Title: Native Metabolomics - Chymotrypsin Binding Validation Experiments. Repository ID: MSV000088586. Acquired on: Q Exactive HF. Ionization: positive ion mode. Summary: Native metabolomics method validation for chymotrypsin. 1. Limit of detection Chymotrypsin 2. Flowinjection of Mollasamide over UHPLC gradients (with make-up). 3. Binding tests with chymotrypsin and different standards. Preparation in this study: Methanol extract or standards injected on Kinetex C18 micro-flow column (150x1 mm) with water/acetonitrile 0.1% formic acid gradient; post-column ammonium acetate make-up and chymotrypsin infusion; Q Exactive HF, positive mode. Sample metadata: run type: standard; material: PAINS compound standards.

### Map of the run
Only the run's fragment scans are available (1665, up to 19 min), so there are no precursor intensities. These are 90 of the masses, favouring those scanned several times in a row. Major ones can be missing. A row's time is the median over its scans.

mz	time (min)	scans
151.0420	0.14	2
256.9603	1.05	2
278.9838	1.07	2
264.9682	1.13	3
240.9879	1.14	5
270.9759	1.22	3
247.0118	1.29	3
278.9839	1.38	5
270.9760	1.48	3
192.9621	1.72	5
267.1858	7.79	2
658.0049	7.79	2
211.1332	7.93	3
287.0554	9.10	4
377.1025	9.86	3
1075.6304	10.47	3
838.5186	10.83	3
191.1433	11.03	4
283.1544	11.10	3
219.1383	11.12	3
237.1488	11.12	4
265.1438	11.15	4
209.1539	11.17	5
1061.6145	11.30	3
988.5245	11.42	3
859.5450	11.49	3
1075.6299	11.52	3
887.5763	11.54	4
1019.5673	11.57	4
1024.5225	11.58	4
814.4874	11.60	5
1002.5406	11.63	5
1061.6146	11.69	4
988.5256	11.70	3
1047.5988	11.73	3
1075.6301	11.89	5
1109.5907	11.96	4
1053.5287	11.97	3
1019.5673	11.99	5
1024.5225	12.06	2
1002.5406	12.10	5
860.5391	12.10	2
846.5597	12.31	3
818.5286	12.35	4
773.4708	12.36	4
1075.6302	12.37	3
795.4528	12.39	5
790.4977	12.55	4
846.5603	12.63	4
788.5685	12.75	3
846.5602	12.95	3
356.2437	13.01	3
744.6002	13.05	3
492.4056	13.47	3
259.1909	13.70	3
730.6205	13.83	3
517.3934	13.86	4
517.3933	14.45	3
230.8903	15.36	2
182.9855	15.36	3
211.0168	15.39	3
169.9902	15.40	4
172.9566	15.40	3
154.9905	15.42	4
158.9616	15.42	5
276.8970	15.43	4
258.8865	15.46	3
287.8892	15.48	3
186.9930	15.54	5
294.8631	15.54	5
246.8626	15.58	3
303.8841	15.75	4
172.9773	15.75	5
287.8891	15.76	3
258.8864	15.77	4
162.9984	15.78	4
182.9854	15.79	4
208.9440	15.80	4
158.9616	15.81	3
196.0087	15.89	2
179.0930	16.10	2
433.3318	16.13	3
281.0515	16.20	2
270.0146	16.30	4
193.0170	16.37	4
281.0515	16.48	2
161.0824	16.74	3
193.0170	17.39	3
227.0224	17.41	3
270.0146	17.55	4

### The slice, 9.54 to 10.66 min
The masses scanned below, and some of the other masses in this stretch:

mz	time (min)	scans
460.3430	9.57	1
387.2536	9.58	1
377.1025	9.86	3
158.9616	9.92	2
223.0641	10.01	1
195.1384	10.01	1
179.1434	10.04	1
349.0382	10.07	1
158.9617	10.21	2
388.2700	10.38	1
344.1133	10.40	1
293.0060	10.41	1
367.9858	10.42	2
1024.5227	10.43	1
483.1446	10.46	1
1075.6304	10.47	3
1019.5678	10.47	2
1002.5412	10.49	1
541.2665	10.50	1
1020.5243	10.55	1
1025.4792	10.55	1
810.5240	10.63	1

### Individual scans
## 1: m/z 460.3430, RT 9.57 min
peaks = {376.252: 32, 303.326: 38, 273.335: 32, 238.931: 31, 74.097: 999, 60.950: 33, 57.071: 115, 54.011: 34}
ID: Ion formula C28H46NO4+; adduct and structure open. This ion alone may not settle the call.
Peak assignments:
  57.071 C4H9+
  74.097 C4H12N+

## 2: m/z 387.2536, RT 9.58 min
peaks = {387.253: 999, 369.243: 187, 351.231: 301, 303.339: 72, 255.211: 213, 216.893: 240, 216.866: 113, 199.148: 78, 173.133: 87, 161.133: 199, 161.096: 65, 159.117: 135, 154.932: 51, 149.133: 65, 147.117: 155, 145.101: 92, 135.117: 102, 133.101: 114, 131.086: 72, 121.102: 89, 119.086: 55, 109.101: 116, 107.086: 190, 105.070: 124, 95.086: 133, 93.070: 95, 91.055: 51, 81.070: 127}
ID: Tentatively Bufalin, CC12CCC(O)CC1CCC1C2CCC2(C)C(c3ccc(=O)oc3)CCC12O (C24H34O4, [M+H]+). Class: Steroids and steroid derivatives.
Candidates for C24H34O4 [M+H]+, with the chance of each:
  Bufalin, CC12CCC(O)CC1CCC1C2CCC2(C)C(c3ccc(=O)oc3)CCC12O, p=0.68
  not listed, p=0.32
Peak assignments:
  81.070 C6H9+
  91.055 C7H7+
  93.070 C7H9+
  95.086 C7H11+
  105.070 C8H9+
  107.086 C8H11+
  109.101 C8H13+
  119.086 C9H11+
  121.102 C9H13+
  131.086 C10H11+
  133.101 C10H13+
  135.117 C10H15+
  145.101 C11H13+
  147.117 C11H15+
  149.133 C11H17+
  159.117 C12H15+
  161.096 C11H13O+
  161.133 C12H17+
  173.133 C13H17+
  255.211 C19H27+
  387.253 precursor

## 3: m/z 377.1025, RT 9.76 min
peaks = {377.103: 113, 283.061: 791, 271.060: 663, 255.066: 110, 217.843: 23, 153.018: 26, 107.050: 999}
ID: Ion formula C22H17O6+; adduct and structure open.
Peak assignments:
  107.050 C7H7O+
  255.066 C15H11O4+
  271.060 C15H11O5+
  283.061 C16H11O5+ (loss of C6H6O)
  377.103 precursor

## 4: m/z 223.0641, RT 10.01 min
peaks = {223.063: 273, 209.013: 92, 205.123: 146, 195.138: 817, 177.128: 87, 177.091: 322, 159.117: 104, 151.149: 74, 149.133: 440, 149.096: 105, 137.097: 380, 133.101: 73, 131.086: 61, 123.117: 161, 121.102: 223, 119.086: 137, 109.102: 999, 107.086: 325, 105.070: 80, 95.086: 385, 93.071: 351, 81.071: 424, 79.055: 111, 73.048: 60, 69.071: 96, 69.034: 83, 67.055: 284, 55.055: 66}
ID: Low-mass fragments fit 131.086 C10H11+, 119.086 C9H11+, 107.086 C8H11+, 105.070 C8H9+, 95.086 C7H11+, 93.071 C7H9+, 81.071 C6H9+, 79.055 C6H7+.

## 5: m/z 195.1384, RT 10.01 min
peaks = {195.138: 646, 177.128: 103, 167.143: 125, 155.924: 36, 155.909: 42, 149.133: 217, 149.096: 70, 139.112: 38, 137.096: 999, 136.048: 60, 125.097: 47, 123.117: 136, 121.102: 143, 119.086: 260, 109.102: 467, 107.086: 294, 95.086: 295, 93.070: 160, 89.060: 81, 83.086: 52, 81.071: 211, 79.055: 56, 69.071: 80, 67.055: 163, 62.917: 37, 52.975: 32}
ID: Ion formula C12H19O2+; adduct and structure open.
Peak assignments:
  67.055 C5H7+
  69.071 C5H9+
  79.055 C6H7+
  81.071 C6H9+
  83.086 C6H11+
  93.070 C7H9+
  95.086 C7H11+
  107.086 C8H11+ (loss of C4H8O2)
  109.102 C8H13+ (loss of C4H6O2)
  119.086 C9H11+ (loss of C3H8O2)
  121.102 C9H13+ (loss of C3H6O2)
  123.117 C9H15+ (loss of C3H4O2)
  125.097 C8H13O+ (loss of C4H6O)
  137.096 C9H13O+ (loss of C3H6O)
  149.096 C10H13O+ (loss of C2H6O)
  149.133 C11H17+ (loss of CH2O2)
  167.143 C11H19O+ (loss of CO)
  177.128 C12H17O+ (loss of H2O)
  195.138 precursor

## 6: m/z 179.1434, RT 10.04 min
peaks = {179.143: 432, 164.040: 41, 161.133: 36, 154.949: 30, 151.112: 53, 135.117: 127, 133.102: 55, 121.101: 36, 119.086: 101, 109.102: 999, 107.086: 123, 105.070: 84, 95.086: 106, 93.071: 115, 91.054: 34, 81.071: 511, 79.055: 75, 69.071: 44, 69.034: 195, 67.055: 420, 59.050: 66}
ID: Ion formula C12H19O+; adduct and structure open.
Peak assignments:
  59.050 C3H7O+
  67.055 C5H7+
  69.034 C4H5O+
  69.071 C5H9+
  79.055 C6H7+
  81.071 C6H9+ (loss of C6H10O)
  93.071 C7H9+ (loss of C5H10O)
  95.086 C7H11+ (loss of C5H8O)
  105.070 C8H9+ (loss of C4H10O)
  107.086 C8H11+ (loss of C4H8O)
  109.102 C8H13+ (loss of C4H6O)
  119.086 C9H11+ (loss of C3H8O)
  133.102 C10H13+ (loss of C2H6O)
  135.117 C10H15+ (loss of C2H4O)
  151.112 C10H15O+ (loss of C2H4)
  179.143 precursor

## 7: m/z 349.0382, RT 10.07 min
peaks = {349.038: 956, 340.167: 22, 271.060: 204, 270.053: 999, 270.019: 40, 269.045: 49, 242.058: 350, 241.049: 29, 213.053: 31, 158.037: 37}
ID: Best ion formula, uncertain: C16H13O7S+.
Candidates for C16H12O7S [M+H]+, with the chance of each:
  CS(=O)(=O)Oc1ccc(-c2coc3cc(O)cc(O)c3c2=O)cc1, p=0.17
  CS(=O)(=O)Oc1cc(O)c2c(=O)c(-c3ccc(O)cc3)coc2c1 (in silico), p=0.08
  CS(=O)(=O)Oc1cc(O)c2c(=O)cc(-c3ccc(O)cc3)oc2c1, p=0.08
  not listed, p=0.67
Peak assignments:
  242.058 C14H10O4+•
  269.045 C15H9O5+ (loss of CH4O2S)
  270.053 C15H10O5+•
  271.060 C15H11O5+ (loss of CH2O2S)
  349.038 precursor

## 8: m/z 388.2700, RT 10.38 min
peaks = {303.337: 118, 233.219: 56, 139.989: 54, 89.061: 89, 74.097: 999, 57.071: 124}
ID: Best ion formula, uncertain: C20H38NO6+.
Peak assignments:
  57.071 C4H9+
  74.097 C4H12N+
  89.061 C4H9O2+

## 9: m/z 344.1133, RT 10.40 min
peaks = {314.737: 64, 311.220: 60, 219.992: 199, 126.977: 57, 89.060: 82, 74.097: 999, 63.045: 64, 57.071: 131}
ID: Tentative formulas, best first: C18H18NO6+ 0.79. If right, neutral C18H17NO6, [M+H]+. If C18H18NO6+: assigned product ions: 89.060 C4H9O2+, 63.045 C2H7O2+, 57.071 C4H9+.

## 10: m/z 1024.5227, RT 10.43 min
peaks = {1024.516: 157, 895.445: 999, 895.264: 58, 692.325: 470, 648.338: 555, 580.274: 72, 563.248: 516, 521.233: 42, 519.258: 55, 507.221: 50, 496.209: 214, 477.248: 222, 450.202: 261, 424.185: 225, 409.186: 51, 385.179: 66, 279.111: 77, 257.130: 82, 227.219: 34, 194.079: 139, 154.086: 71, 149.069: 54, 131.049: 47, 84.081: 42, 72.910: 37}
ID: [M+Na]+ of C49H75N7O15; probably C=C1C(=O)NC(C)C(=O)N(C)C(C)C(=O)NC(C(OC(=O)C(NC(=O)CC)C(O)C(C)C)C(C)C)C(=O)N(C)C(C(C)OC)C(=O)OC(C(C)C)C(NC(C)=O)C(=O)OC(Cc2ccccc2)C(=O)N1C or a near isomer. This ion alone may not settle the call.
Peak assignments:
  84.081 C5H10N+
  149.069 C6H10N2NaO+
  154.086 C8H12NO2+
  257.130 C15H17N2O2+
  279.111 C15H16N2NaO2+
  895.445 C43H64N6NaO13+
  1024.516 precursor

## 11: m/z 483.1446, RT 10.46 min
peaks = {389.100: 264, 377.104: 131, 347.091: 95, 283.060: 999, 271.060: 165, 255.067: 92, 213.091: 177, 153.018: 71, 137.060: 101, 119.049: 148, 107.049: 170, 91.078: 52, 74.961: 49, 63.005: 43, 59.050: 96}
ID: Low-mass fragments fit 119.049 C8H7O+, 107.049 C7H7O+, 59.050 C3H7O+.

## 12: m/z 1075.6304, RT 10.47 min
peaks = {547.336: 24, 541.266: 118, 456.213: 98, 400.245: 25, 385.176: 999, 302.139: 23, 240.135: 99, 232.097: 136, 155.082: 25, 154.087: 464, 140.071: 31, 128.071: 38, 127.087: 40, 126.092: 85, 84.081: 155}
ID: [M+NH4]+ of C53H83N7O15; a weak lead is C=C1C(=O)NC(C)C(=O)N(C)C(C)C(=O)NC(C(OC(=O)C(NC(=O)CC)C(OC(C)(C)C)C(C)C)C(C)C)C(=O)N(C)C(C(C)OC)C(=O)OC(C(C)C)C(NC(C)=O)C(=O)OC(Cc2ccccc2)C(=O)N1C or something close to it.
Candidates for C53H83N7O15 [M+NH4]+, with the chance of each:
  C=C1C(=O)NC(C)C(=O)N(C)C(C)C(=O)NC(C(OC(=O)C(NC(=O)CC)C(OC(C)(C)C)C(C)C)C(C)C)C(=O)N(C)C(C(C)OC)C(=O)OC(C(C)C)C(NC(C)=O)C(=O)OC(Cc2ccccc2)C(=O)N1C, p=0.22
  not listed, p=0.78
Peak assignments:
  84.081 C5H10N+
  126.092 C7H12NO+
  127.087 C6H11N2O+
  154.087 C8H12NO2+
  232.097 C13H14NO3+
  240.135 C11H18N3O3+

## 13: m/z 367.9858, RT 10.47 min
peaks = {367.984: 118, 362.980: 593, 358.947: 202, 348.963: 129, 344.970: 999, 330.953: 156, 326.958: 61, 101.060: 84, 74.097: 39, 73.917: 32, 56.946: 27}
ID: Likely inorganic or metal-containing ion.

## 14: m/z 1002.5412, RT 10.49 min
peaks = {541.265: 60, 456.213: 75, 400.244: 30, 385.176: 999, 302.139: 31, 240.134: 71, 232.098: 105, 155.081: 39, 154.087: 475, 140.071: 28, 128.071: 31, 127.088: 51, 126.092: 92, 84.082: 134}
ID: Comes out with scan 10, and the two masses fit one molecule, C49H75N7O15, as [M+Na]+ there and [M+H]+ here. [M+H]+ of C49H75N7O15; probably C=C1C(=O)NC(C)C(=O)N(C)C(C)C(=O)NC(C(OC(=O)C(NC(=O)CC)C(O)C(C)C)C(C)C)C(=O)N(C)C(C(C)OC)C(=O)OC(C(C)C)C(NC(C)=O)C(=O)OC(Cc2ccccc2)C(=O)N1C or a near isomer.
Candidates for C49H75N7O15 [M+H]+, with the chance of each:
  C=C1C(=O)NC(C)C(=O)N(C)C(C)C(=O)NC(C(OC(=O)C(NC(=O)CC)C(O)C(C)C)C(C)C)C(=O)N(C)C(C(C)OC)C(=O)OC(C(C)C)C(NC(C)=O)C(=O)OC(Cc2ccccc2)C(=O)N1C, p=0.46
  C=C(C(=O)NC(C)C(=O)N(C)C(C)C(=O)NC(C(=O)N(C)C(C(=O)O)C(C)OC)C(OC(=O)C(NC(=O)CC)C(O)C(C)C)C(C)C)N(C)C(=O)C(Cc1ccccc1)OC(=O)C(=CC(C)C)NC(C)=O, p=0.03
  not listed, p=0.51
Peak assignments:
  84.082 C5H10N+
  126.092 C7H12NO+
  127.088 C6H11N2O+
  154.087 C8H12NO2+
  232.098 C13H14NO3+
  240.134 C11H18N3O3+
  385.176 C21H25N2O5+

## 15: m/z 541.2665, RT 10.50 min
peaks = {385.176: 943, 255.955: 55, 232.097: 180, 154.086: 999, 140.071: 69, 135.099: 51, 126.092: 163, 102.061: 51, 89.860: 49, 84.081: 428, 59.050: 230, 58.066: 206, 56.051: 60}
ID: Low-mass fragments fit 154.086 C8H12NO2+, 126.092 C7H12NO+, 84.081 C5H10N+. Possible markers: 84.081 (lysine or pipecolate immonium).

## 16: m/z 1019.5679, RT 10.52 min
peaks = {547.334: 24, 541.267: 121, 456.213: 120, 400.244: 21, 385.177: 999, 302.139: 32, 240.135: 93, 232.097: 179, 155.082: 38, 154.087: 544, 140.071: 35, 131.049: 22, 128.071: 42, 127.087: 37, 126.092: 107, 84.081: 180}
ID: Comes out with scan 10, and the two masses fit one molecule, C49H75N7O15, as [M+Na]+ there and [M+NH4]+ here. [M+NH4]+ of C49H75N7O15; probably C=C1C(=O)NC(C)C(=O)N(C)C(C)C(=O)NC(C(OC(=O)C(NC(=O)CC)C(O)C(C)C)C(C)C)C(=O)N(C)C(C(C)OC)C(=O)OC(C(C)C)C(NC(C)=O)C(=O)OC(Cc2ccccc2)C(=O)N1C or a near isomer.
Candidates for C49H75N7O15 [M+NH4]+, with the chance of each:
  C=C1C(=O)NC(C)C(=O)N(C)C(C)C(=O)NC(C(OC(=O)C(NC(=O)CC)C(O)C(C)C)C(C)C)C(=O)N(C)C(C(C)OC)C(=O)OC(C(C)C)C(NC(C)=O)C(=O)OC(Cc2ccccc2)C(=O)N1C, p=0.20
  not listed, p=0.80
Peak assignments:
  84.081 C5H10N+
  126.092 C7H12NO+
  128.071 C6H10NO2+
  154.087 C8H12NO2+
  232.097 C13H14NO3+
  240.135 C11H18N3O3+
  385.177 C21H25N2O5+

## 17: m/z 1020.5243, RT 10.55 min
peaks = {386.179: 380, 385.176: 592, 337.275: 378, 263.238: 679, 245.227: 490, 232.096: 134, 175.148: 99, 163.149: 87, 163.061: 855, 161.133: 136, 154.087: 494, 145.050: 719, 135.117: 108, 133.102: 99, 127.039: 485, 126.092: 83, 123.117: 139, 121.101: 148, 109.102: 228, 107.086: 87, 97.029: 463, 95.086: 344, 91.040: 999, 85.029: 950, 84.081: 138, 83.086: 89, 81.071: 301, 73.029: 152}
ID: Low-mass fragments fit 163.149 C12H19+, 163.061 C6H11O5+, 161.133 C12H17+, 154.087 C8H12NO2+, 145.050 C6H9O4+, 135.117 C10H15+, 133.102 C10H13+, 127.039 C6H7O3+, 126.092 C7H12NO+, 123.117 C9H15+, 121.101 C9H13+, 109.102 C8H13+, 107.086 C8H11+, 97.029 C5H5O2+, 95.086 C7H11+, 91.040 C3H7O3+, 85.029 C4H5O2+, 84.081 C5H10N+, 83.086 C6H11+, 81.071 C6H9+, 73.029 C3H5O2+. Possible markers: 163.061 (hexose oxonium).

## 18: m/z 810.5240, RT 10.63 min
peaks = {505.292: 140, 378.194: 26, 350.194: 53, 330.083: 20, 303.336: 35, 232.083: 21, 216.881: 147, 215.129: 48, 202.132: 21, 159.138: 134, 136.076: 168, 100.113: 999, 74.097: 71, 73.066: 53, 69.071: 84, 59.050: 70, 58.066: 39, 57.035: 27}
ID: Low-mass fragments fit 136.076 C8H10NO+, 100.113 C6H14N+, 74.097 C4H12N+. Possible markers: 136.076 (tyrosine immonium).

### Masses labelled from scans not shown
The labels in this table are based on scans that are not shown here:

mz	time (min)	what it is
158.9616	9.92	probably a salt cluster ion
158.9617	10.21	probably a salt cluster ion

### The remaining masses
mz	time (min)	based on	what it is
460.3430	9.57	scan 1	probably C28H46NO4+
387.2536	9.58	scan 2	tentatively Bufalin, C24H34O4 [M+H]+
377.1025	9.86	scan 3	C22H17O6+
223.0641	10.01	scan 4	unassigned
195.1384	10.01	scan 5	C12H19O2+
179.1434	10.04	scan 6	C12H19O+
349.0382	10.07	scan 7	tentatively C16H13O7S+
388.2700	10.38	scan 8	tentatively C20H38NO6+
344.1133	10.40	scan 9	unassigned
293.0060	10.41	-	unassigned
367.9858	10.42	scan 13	probably an inorganic or metal-containing ion
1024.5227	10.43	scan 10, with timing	probably [M+Na]+ of the molecule that gives 1002.5412 (C49H75N7O15)
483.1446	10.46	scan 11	unassigned
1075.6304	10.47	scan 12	tentatively C=C1C(=O)NC(C)C(=O)N(C)C(C)C(=O)NC(C(OC(=O)C(NC(=O)CC)C(OC(C)(C)C)C(C)C)C(C)C)C(=O)N(C)C(C(C)OC)C(=O)OC(C(C)C)C(NC(C)=O)C(=O)OC(Cc2ccccc2)C(=O)N1C or an isomer, C53H83N7O15 [M+NH4]+
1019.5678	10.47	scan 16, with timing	probably [M+NH4]+ of the molecule that gives 1002.5412 (C49H75N7O15)
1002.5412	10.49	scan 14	likely C=C1C(=O)NC(C)C(=O)N(C)C(C)C(=O)NC(C(OC(=O)C(NC(=O)CC)C(O)C(C)C)C(C)C)C(=O)N(C)C(C(C)OC)C(=O)OC(C(C)C)C(NC(C)=O)C(=O)OC(Cc2ccccc2)C(=O)N1C or an isomer, C49H75N7O15 [M+H]+
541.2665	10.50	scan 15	unassigned
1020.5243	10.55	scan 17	unassigned
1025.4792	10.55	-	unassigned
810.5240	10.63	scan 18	unassigned

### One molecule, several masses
- At 10.49 min, 3 masses probably come from one molecule, likely C=C1C(=O)NC(C)C(=O)N(C)C(C)C(=O)NC(C(OC(=O)C(NC(=O)CC)C(O)C(C)C)C(C)C)C(=O)N(C)C(C(C)OC)C(=O)OC(C(C)C)C(NC(C)=O)C(=O)OC(Cc2ccccc2)C(=O)N1C or an isomer (C49H75N7O15): 1002.5412 [M+H]+, 1024.5227 [M+Na]+ and 1019.5678 [M+NH4]+.